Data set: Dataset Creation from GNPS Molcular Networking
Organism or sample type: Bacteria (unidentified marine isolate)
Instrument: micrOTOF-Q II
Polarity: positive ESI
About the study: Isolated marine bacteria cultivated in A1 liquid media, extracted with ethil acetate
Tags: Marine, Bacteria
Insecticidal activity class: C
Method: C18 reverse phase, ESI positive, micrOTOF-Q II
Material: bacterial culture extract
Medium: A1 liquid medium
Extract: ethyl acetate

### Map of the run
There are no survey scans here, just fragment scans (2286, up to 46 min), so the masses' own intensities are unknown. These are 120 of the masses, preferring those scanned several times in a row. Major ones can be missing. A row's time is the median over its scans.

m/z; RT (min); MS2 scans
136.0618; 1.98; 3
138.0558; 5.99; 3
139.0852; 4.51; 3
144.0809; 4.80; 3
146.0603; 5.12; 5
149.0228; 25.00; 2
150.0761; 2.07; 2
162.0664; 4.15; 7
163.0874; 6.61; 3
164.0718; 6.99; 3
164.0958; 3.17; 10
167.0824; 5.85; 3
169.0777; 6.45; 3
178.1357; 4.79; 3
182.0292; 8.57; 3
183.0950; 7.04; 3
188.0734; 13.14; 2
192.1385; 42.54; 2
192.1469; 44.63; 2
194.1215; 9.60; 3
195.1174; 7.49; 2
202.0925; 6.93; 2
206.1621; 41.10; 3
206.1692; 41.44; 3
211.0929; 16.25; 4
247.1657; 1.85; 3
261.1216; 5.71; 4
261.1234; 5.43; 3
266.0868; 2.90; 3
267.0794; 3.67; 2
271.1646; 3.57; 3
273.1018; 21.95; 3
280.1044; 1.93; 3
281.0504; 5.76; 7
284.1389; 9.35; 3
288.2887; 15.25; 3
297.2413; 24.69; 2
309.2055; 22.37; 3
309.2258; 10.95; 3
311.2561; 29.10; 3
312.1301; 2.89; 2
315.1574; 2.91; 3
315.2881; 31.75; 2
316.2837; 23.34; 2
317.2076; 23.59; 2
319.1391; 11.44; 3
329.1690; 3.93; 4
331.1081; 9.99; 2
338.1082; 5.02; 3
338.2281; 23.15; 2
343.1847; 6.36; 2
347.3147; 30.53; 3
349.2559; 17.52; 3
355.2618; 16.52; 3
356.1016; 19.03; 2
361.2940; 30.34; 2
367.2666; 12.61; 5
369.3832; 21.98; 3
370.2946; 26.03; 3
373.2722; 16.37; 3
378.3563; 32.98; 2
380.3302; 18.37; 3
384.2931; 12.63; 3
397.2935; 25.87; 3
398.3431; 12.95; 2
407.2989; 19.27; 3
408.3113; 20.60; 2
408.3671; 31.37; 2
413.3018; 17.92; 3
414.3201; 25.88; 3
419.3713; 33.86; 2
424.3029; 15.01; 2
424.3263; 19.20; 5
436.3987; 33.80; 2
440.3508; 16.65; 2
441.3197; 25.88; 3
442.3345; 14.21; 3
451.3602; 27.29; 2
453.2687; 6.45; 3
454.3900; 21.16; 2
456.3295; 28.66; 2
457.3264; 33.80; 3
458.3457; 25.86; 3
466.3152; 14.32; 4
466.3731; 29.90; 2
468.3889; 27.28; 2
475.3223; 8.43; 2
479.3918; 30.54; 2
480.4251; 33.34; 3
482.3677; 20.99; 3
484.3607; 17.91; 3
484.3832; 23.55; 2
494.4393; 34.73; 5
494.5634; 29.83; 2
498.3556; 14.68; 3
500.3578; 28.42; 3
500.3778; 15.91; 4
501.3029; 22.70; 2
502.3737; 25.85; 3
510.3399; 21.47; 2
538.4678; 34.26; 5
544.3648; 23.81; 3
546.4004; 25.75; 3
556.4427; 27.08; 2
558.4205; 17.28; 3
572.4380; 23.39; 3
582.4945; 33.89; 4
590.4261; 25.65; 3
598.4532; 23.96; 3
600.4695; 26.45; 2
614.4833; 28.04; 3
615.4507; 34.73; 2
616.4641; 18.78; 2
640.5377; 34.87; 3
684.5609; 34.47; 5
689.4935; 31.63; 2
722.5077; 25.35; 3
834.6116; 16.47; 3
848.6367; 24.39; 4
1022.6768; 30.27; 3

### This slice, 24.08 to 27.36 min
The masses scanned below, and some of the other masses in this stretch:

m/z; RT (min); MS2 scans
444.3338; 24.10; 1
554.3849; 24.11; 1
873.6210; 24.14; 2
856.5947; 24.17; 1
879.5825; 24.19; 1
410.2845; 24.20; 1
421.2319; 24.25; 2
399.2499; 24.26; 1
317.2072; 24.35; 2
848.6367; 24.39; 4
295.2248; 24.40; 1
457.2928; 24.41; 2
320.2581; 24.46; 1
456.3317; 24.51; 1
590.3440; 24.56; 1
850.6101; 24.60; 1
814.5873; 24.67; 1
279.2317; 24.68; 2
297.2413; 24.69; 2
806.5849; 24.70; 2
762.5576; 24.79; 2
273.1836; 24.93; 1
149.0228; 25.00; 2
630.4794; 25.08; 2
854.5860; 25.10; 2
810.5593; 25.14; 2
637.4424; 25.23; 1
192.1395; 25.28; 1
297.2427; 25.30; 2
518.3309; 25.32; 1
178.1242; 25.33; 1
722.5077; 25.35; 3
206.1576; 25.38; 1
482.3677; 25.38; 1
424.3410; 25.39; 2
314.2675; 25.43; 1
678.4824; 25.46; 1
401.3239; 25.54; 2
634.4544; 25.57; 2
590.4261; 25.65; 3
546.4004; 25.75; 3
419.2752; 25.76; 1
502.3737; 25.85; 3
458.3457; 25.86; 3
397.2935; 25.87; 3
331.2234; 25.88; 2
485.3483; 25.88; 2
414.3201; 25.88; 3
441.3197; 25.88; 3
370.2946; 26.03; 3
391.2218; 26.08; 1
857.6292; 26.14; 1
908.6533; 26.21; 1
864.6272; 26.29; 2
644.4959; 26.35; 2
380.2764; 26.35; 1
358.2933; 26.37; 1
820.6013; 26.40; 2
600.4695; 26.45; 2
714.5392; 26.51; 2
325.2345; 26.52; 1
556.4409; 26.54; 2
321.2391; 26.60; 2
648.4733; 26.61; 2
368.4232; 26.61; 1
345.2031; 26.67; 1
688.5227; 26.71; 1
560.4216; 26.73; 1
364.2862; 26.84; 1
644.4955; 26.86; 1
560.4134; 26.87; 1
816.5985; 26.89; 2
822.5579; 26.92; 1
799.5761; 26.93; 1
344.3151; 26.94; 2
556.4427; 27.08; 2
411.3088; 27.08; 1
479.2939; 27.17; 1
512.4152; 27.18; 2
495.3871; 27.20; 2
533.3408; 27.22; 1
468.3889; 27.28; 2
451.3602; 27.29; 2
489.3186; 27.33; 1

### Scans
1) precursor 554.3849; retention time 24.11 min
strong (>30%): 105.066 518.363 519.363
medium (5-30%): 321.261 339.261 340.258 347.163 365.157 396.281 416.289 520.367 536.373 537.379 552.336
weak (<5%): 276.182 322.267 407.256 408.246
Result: Neutral losses: H2O to 536.373, 2 H2O to 518.363. Formula: undetermined. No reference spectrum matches.

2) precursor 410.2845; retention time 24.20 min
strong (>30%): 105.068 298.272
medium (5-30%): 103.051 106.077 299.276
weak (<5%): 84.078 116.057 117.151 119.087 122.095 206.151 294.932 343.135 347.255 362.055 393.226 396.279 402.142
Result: Candidate ion formulas, none certain: C22H40N3O2S+, score 0.36. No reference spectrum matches.

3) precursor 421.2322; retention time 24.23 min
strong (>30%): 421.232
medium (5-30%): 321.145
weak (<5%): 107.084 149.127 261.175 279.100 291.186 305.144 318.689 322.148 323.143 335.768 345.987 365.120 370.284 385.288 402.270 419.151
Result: Tentatively Tri(butoxyethyl)phosphate, CCCCOCCOP(=O)(OCCOCCCC)OCCOCCCC or a related isomer (C18H39O7P, [M+Na]+). Class: Organic phosphoric acids and derivatives.
Peak assignments: 421.232: C18H39NaO7P+ (precursor) | 321.145: C12H27NaO6P+ loss of C6H12O
Ranked candidates for C18H39O7P [M+Na]+: Tri(butoxyethyl)phosphate, CCCCOCCOP(=O)(OCCOCCCC)OCCOCCCC 0.39 | none of these 0.61

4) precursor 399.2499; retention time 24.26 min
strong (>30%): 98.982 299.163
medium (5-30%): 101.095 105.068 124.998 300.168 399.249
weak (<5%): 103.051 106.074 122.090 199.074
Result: Elutes with scan 3, and together they fit one molecule, C18H39O7P, as [M+Na]+ there and [M+H]+ here. Likely Tri(butoxyethyl)phosphate, CCCCOCCOP(=O)(OCCOCCCC)OCCOCCCC or a close isomer (C18H39O7P, [M+H]+).
Peak assignments: 399.249: C18H40O7P+ (precursor) | 299.163: C12H28O6P+ loss of C6H12O | 124.998: C2H6O4P+ | 105.068: C8H9+ | 101.095: C6H13O+
Ranked candidates for C18H39O7P [M+H]+: Tri(butoxyethyl)phosphate, CCCCOCCOP(=O)(OCCOCCCC)OCCOCCCC 0.52 | tris[1-(2-methylpropoxy)ethyl] phosphate, CC(C)COC(C)OP(=O)(OC(C)OCC(C)C)OC(C)OCC(C)C 0.15 | none of these 0.33

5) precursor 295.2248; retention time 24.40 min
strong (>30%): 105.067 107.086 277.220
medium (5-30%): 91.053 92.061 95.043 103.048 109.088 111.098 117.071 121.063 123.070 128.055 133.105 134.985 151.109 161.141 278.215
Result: Low-mass fragments fit 161.141 C6H17N4O+, 107.086 C8H11+. Formula: undetermined. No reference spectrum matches.

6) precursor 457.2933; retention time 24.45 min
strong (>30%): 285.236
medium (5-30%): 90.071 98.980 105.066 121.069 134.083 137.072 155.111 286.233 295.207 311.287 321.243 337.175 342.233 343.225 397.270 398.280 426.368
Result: Neutral losses: C2H4O2 to 397.270. Formula: undetermined. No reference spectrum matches.

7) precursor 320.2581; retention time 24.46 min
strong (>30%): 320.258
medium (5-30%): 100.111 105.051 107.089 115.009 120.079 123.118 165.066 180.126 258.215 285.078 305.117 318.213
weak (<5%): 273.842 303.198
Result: Low-mass fragments fit 123.118 C9H15+, 100.111 C6H14N+. Formula: undetermined. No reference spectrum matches.

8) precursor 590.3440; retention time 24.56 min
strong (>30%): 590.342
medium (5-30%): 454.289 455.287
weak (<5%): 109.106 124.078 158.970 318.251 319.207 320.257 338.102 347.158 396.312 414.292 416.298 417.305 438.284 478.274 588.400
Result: Candidate ion formulas, none certain: C29H53NO9P+, score 0.16. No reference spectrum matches.

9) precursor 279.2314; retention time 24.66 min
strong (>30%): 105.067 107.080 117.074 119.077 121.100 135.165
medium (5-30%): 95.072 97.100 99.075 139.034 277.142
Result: Composition C18H31O2+; not identified further. Another ion of the same compound would help confirm this. Some main peaks are unassigned, so the spectrum may be mixed.

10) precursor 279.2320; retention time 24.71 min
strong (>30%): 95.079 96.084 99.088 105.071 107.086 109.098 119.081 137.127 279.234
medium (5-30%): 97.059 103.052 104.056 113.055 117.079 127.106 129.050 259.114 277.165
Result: Composition C18H31O2+; not identified further. Another ion of the same compound would help confirm this. Some main peaks are unassigned, so the spectrum may be mixed.

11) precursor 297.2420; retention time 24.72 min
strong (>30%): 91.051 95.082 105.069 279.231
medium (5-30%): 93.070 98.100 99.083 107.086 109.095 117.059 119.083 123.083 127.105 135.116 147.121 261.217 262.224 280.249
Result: Composition C18H33O3+; not identified further.
Peak assignments: 279.231: C18H31O2+ loss of H2O | 261.217: C18H29O+ loss of 2 H2O | 135.116: C10H15+ loss of C8H18O3 | 119.083: C9H11+ | 107.086: C8H11+ loss of C10H22O3 | 105.069: C8H9+ | 93.070: C7H9+

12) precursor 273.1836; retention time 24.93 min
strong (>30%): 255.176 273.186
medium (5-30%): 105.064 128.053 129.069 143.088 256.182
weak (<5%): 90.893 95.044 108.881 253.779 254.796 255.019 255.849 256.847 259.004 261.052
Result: Candidate ion formulas, none certain: C18H25O2+, score 0.83. If right, neutral C18H24O2, [M+H]+. Under C18H25O2+: assigned product ions: 255.176 C18H23O+, 129.069 C10H9+. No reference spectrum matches.

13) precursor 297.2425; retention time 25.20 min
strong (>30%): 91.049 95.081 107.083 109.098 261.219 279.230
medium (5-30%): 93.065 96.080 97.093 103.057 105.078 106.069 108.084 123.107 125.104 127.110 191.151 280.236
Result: Composition C18H33O3+; not identified further. Some main peaks are unassigned, so the spectrum may be mixed.

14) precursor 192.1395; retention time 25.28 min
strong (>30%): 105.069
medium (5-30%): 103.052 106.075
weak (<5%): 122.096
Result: Candidate ion formulas, none certain: C12H18NO+, score 0.50. If right, neutral C12H17NO, [M+H]+. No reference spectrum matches.

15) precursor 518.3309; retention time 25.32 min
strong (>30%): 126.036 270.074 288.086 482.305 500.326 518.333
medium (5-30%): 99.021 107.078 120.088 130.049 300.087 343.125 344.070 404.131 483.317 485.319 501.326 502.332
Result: Composition C30H48NO4S+; not identified further. This scan alone may not settle the call.

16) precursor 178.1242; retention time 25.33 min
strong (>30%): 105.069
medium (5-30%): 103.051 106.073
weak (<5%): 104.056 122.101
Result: Candidate ion formulas, none certain: C11H16NO+, score 0.25. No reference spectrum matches.

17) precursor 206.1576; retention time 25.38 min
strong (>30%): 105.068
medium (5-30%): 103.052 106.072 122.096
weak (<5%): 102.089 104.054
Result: Candidate ion formulas, none certain: C10H24NOS+, score 0.41. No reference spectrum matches.

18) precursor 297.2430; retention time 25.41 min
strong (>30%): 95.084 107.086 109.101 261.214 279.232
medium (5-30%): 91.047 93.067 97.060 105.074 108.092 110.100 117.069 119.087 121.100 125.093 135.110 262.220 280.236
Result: Composition C18H33O3+; not identified further.
Peak assignments: 279.232: C18H31O2+ loss of H2O | 121.100: C9H13+ loss of C9H20O3 | 119.087: C9H11+ | 117.069: C9H9+ | 109.101: C8H13+ loss of C10H20O3 | 107.086: C8H11+ loss of C10H22O3 | 95.084: C7H11+
Ranked candidates for C18H32O3 [M+H]+: Rhizobialide, CCCCCCC(=O)CCCCCCCC1CCC(=O)O1 0.15 | none of these 0.85

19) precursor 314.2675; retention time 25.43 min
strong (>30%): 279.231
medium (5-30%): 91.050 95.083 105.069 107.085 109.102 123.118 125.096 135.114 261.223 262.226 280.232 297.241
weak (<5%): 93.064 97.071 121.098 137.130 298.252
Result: C18H36NO3+; most likely C18H32O3 as [M+NH4]+. No structure assigned. Class: Fatty Acyls.
Peak assignments: 297.241: C18H33O3+ loss of NH3 | 279.231: C18H31O2+ loss of H2O + NH3 | 261.223: C18H29O+ loss of 2 H2O + NH3 | 125.096: C8H13O+ loss of C10H23NO2 | 109.102: C8H13+ | 107.085: C8H11+ | 105.069: C8H9+

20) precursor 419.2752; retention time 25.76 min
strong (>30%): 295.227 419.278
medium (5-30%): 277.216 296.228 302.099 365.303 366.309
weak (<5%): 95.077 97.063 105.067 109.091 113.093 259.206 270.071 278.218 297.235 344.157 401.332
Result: C23H40NaO5+; most likely C23H40O5 as [M+Na]+. No structure assigned. Another ion of the same compound would help confirm this.
Peak assignments: 419.278: C23H40NaO5+ (precursor) | 295.227: C18H31O3+ loss of C5H9NaO2 | 259.206: C18H27O+

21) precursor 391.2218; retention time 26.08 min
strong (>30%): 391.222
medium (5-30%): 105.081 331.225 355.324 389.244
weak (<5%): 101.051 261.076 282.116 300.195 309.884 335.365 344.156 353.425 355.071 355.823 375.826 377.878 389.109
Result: Tentative composition C21H36KO4+. Another ion of the same compound would help confirm this.

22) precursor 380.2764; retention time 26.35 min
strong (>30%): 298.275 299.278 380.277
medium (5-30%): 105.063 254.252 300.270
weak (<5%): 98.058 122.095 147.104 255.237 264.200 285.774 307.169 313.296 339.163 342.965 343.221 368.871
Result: Candidate ion formulas, none certain: C22H38NO4+, score 0.11. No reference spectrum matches.

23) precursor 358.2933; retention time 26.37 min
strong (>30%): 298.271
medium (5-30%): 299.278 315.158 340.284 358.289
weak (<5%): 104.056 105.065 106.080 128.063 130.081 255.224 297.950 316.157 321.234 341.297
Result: Tentative composition C20H40NO4+.
Peak assignments: 340.284: C20H38NO3+ loss of H2O | 298.271: C18H36NO2+ loss of C2H4O2

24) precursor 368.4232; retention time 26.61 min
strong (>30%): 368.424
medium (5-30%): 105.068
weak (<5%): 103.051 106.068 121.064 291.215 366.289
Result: Candidate ion formulas, none certain: C25H54N+, score 0.38. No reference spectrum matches.

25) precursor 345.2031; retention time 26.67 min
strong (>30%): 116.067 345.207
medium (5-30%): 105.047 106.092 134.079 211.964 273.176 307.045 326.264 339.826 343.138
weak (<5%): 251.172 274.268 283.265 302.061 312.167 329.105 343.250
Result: Low-mass fragments fit 134.079 C5H12NO3+. Formula: undetermined. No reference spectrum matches.

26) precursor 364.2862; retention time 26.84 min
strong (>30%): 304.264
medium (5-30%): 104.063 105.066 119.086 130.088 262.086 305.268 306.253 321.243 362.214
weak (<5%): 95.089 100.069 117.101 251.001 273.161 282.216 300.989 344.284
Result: Neutral losses: C2H4O2 to 304.264. Candidate ion formulas, none certain: C22H38NO3+, score 0.54. If right, neutral C22H37NO3, [M+H]+. Under C22H38NO3+: peaks explained: 321.243 C20H33O3+, 304.264 C20H34NO+, 119.086 C9H11+. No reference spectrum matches.

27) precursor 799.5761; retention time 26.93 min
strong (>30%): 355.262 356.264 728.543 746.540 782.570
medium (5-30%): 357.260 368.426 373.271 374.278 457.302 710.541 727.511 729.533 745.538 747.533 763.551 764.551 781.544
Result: Tentative composition C48H79O9+. Another ion of the same compound would help confirm this.
Peak assignments: 763.551: C48H75O7+ loss of 2 H2O | 747.533: C44H75O9+ loss of C4H4 | 745.538: C48H73O6+ loss of 3 H2O | 727.511: C44H71O8+ loss of C4H8O | 373.271: C24H37O3+ | 357.260: C20H37O5+ | 355.262: C24H35O2+

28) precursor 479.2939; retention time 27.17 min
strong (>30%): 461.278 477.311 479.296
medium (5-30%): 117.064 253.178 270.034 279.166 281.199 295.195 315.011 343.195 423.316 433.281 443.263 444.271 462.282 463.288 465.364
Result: Neutral losses: H2O to 461.278. Low-mass fragments fit 117.064 C4H9N2O2+. Formula: undetermined. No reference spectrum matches.

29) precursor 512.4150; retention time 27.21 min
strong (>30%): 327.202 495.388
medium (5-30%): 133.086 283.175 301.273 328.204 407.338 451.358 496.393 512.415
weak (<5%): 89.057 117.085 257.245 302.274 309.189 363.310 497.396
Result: Tentatively Dodecylheptaglycol, CCCCCCCCCCCCOCCOCCOCCOCCOCCOCCOCCO or a related isomer (C26H54O8, [M+NH4]+).
Peak assignments: 512.415: C26H58NO8+ (precursor) | 495.388: C26H55O8+ loss of NH3 | 451.358: C24H51O7+ loss of C2H7NO | 327.202: C14H31O8+ loss of C12H27N | 283.175: C12H27O7+ | 133.086: C6H13O3+

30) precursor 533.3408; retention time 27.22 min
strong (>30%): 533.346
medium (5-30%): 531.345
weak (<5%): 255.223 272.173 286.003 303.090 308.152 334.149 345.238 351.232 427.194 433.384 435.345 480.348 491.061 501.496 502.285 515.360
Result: Appears at about the same time as scan 29, and the two masses fit one molecule, C26H54O8, as [M+NH4]+ there and [M+K]+ here. The ion is then C26H54KO8+.

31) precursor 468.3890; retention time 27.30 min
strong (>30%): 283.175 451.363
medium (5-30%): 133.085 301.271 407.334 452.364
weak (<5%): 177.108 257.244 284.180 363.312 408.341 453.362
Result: Tentatively Hexaethylene glycol monododecyl ether, CCCCCCCCCCCCOCCOCCOCCOCCOCCOCCO or a related isomer (C24H50O7, [M+NH4]+).
Peak assignments: 451.363: C24H51O7+ loss of NH3 | 407.334: C22H47O6+ loss of C2H7NO | 283.175: C12H27O7+ loss of C12H27N

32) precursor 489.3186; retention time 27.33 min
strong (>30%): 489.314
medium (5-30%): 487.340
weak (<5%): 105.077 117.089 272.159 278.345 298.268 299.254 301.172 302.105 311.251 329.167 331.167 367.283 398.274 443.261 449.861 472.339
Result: Appears at about the same time as scan 31, and together they fit one molecule, C24H50O7, as [M+NH4]+ there and [M+K]+ here. So this ion is probably C24H50KO7+.

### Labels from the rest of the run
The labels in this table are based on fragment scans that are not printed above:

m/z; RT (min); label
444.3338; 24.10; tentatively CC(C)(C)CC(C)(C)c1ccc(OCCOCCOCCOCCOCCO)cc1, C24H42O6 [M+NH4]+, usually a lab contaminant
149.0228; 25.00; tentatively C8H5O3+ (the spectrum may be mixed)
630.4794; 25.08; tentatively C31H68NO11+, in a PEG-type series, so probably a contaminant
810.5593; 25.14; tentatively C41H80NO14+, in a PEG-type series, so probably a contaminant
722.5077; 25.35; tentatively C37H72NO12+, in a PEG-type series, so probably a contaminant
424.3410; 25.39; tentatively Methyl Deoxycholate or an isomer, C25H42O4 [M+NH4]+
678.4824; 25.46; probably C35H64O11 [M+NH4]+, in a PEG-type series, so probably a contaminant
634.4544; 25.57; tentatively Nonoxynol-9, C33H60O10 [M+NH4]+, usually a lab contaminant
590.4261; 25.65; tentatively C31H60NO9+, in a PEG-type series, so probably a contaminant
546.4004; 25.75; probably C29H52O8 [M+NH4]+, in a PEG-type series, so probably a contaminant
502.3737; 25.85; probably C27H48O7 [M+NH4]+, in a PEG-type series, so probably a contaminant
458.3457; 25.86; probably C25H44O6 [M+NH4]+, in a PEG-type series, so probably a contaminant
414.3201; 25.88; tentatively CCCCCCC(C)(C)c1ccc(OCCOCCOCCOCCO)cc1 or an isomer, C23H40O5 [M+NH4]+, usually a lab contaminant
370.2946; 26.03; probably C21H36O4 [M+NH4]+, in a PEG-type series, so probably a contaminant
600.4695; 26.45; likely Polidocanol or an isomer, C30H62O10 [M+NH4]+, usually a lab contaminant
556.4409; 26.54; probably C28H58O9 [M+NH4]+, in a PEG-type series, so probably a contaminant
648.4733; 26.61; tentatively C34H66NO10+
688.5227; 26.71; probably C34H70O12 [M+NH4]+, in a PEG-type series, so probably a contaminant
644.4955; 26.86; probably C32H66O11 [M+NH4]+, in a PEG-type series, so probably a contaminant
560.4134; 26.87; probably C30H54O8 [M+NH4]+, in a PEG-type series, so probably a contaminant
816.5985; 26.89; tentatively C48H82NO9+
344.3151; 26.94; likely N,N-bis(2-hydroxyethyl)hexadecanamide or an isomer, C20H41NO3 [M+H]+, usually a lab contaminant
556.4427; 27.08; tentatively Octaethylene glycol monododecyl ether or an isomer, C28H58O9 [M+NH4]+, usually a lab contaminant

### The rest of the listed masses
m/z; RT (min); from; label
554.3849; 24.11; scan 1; unlabelled
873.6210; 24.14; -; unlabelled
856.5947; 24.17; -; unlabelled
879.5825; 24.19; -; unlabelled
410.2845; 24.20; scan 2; unlabelled
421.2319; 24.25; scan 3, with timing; probably [M+Na]+ of the molecule that gives 399.2499 (likely Tri(butoxyethyl)phosphate or an isomer), usually a lab contaminant
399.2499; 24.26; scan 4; likely Tri(butoxyethyl)phosphate or an isomer, C18H39O7P [M+H]+, usually a lab contaminant
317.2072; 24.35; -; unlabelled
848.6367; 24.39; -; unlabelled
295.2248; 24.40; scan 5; unlabelled
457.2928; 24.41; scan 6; unlabelled
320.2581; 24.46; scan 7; unlabelled
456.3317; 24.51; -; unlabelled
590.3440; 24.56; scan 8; unlabelled
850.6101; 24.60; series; likely an ethoxylated polymer, one of a series with steps of C2H4O
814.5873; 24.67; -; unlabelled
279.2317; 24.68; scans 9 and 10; probably C18H31O2+ (the spectrum may be mixed)
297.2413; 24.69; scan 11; C18H33O3+
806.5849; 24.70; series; likely an ethoxylated polymer, one of a series with steps of C2H4O
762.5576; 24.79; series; likely an ethoxylated polymer, one of a series with steps of C2H4O
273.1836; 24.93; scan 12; unlabelled
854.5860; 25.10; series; likely an ethoxylated polymer, one of a series with steps of C2H4O
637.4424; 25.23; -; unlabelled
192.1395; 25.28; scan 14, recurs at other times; unlabelled (perhaps background, or a peak's tail)
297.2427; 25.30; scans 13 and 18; probably C18H33O3+ (the spectrum may be mixed)
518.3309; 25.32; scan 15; probably C30H48NO4S+
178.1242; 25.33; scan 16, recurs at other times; unlabelled (perhaps background, or a peak's tail)
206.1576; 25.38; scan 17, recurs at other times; unlabelled (perhaps background, or a peak's tail)
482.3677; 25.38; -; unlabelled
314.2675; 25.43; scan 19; probably C18H32O3 [M+NH4]+
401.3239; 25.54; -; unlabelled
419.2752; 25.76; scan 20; probably C23H40O5 [M+Na]+
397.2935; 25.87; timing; probably [M+H]+ of the molecule that gives 414.3201 (tentatively CCCCCCC(C)(C)c1ccc(OCCOCCOCCOCCO)cc1 or an isomer), usually a lab contaminant
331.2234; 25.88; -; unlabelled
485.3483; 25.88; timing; probably [M+H]+ of the molecule that gives 502.3737 (C27H48O7), in a PEG-type series, so probably a contaminant
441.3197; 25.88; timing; probably [M+H]+ of the molecule that gives 458.3457 (C25H44O6), in a PEG-type series, so probably a contaminant
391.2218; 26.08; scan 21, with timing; probably [M+K]+ of the molecule that gives 370.2946 (C21H36O4), in a PEG-type series, so probably a contaminant
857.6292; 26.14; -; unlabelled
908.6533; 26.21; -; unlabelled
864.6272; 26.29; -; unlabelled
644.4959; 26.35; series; likely an ethoxylated polymer, one of a series with steps of C2H4O
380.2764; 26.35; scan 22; unlabelled
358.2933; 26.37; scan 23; tentatively C20H40NO4+
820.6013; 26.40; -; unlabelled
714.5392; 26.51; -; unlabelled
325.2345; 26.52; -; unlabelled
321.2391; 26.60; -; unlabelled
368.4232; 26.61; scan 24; unlabelled
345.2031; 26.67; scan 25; unlabelled
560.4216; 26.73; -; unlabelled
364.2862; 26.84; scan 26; unlabelled
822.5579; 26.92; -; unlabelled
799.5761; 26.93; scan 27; tentatively C48H79O9+
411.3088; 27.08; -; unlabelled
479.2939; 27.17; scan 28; unlabelled
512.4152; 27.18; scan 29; tentatively Dodecylheptaglycol or an isomer, C26H54O8 [M+NH4]+, usually a lab contaminant
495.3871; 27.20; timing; probably [M+H]+ of the molecule that gives 512.4152 (tentatively Dodecylheptaglycol or an isomer), usually a lab contaminant
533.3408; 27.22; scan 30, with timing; probably [M+K]+ of the molecule that gives 512.4152 (tentatively Dodecylheptaglycol or an isomer), usually a lab contaminant
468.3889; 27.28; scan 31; tentatively Hexaethylene glycol monododecyl ether or an isomer, C24H50O7 [M+NH4]+, usually a lab contaminant
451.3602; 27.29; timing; probably [M+H]+ of the molecule that gives 468.3889 (tentatively Hexaethylene glycol monododecyl ether or an isomer), usually a lab contaminant
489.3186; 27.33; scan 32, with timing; probably [M+K]+ of the molecule that gives 468.3889 (tentatively Hexaethylene glycol monododecyl ether or an isomer), usually a lab contaminant

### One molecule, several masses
- At 24.26 min, 2 masses probably come from one molecule, likely Tri(butoxyethyl)phosphate or an isomer (C18H39O7P), usually a lab contaminant: 399.2499 [M+H]+ and 421.2319 [M+Na]+.
- At 25.85 min, 2 masses probably come from one molecule, C27H48O7, in a PEG-type series, so probably a contaminant: 502.3737 [M+NH4]+ and 485.3483 [M+H]+.
- At 25.86 min, 2 masses probably come from one molecule, C25H44O6, in a PEG-type series, so probably a contaminant: 458.3457 [M+NH4]+ and 441.3197 [M+H]+.
- At 25.88 min, 2 masses probably come from one molecule, tentatively CCCCCCC(C)(C)c1ccc(OCCOCCOCCOCCO)cc1 or an isomer (C23H40O5), usually a lab contaminant: 414.3201 [M+NH4]+ and 397.2935 [M+H]+.
- At 26.03 min, 2 masses probably come from one molecule, C21H36O4, in a PEG-type series, so probably a contaminant: 370.2946 [M+NH4]+ and 391.2218 [M+K]+.
- At 27.18 min, 3 masses probably come from one molecule, tentatively Dodecylheptaglycol or an isomer (C26H54O8), usually a lab contaminant: 512.4152 [M+NH4]+, 495.3871 [M+H]+ and 533.3408 [M+K]+.
- At 27.28 min, 3 masses probably come from one molecule, tentatively Hexaethylene glycol monododecyl ether or an isomer (C24H50O7), usually a lab contaminant: 468.3889 [M+NH4]+, 451.3602 [M+H]+ and 489.3186 [M+K]+.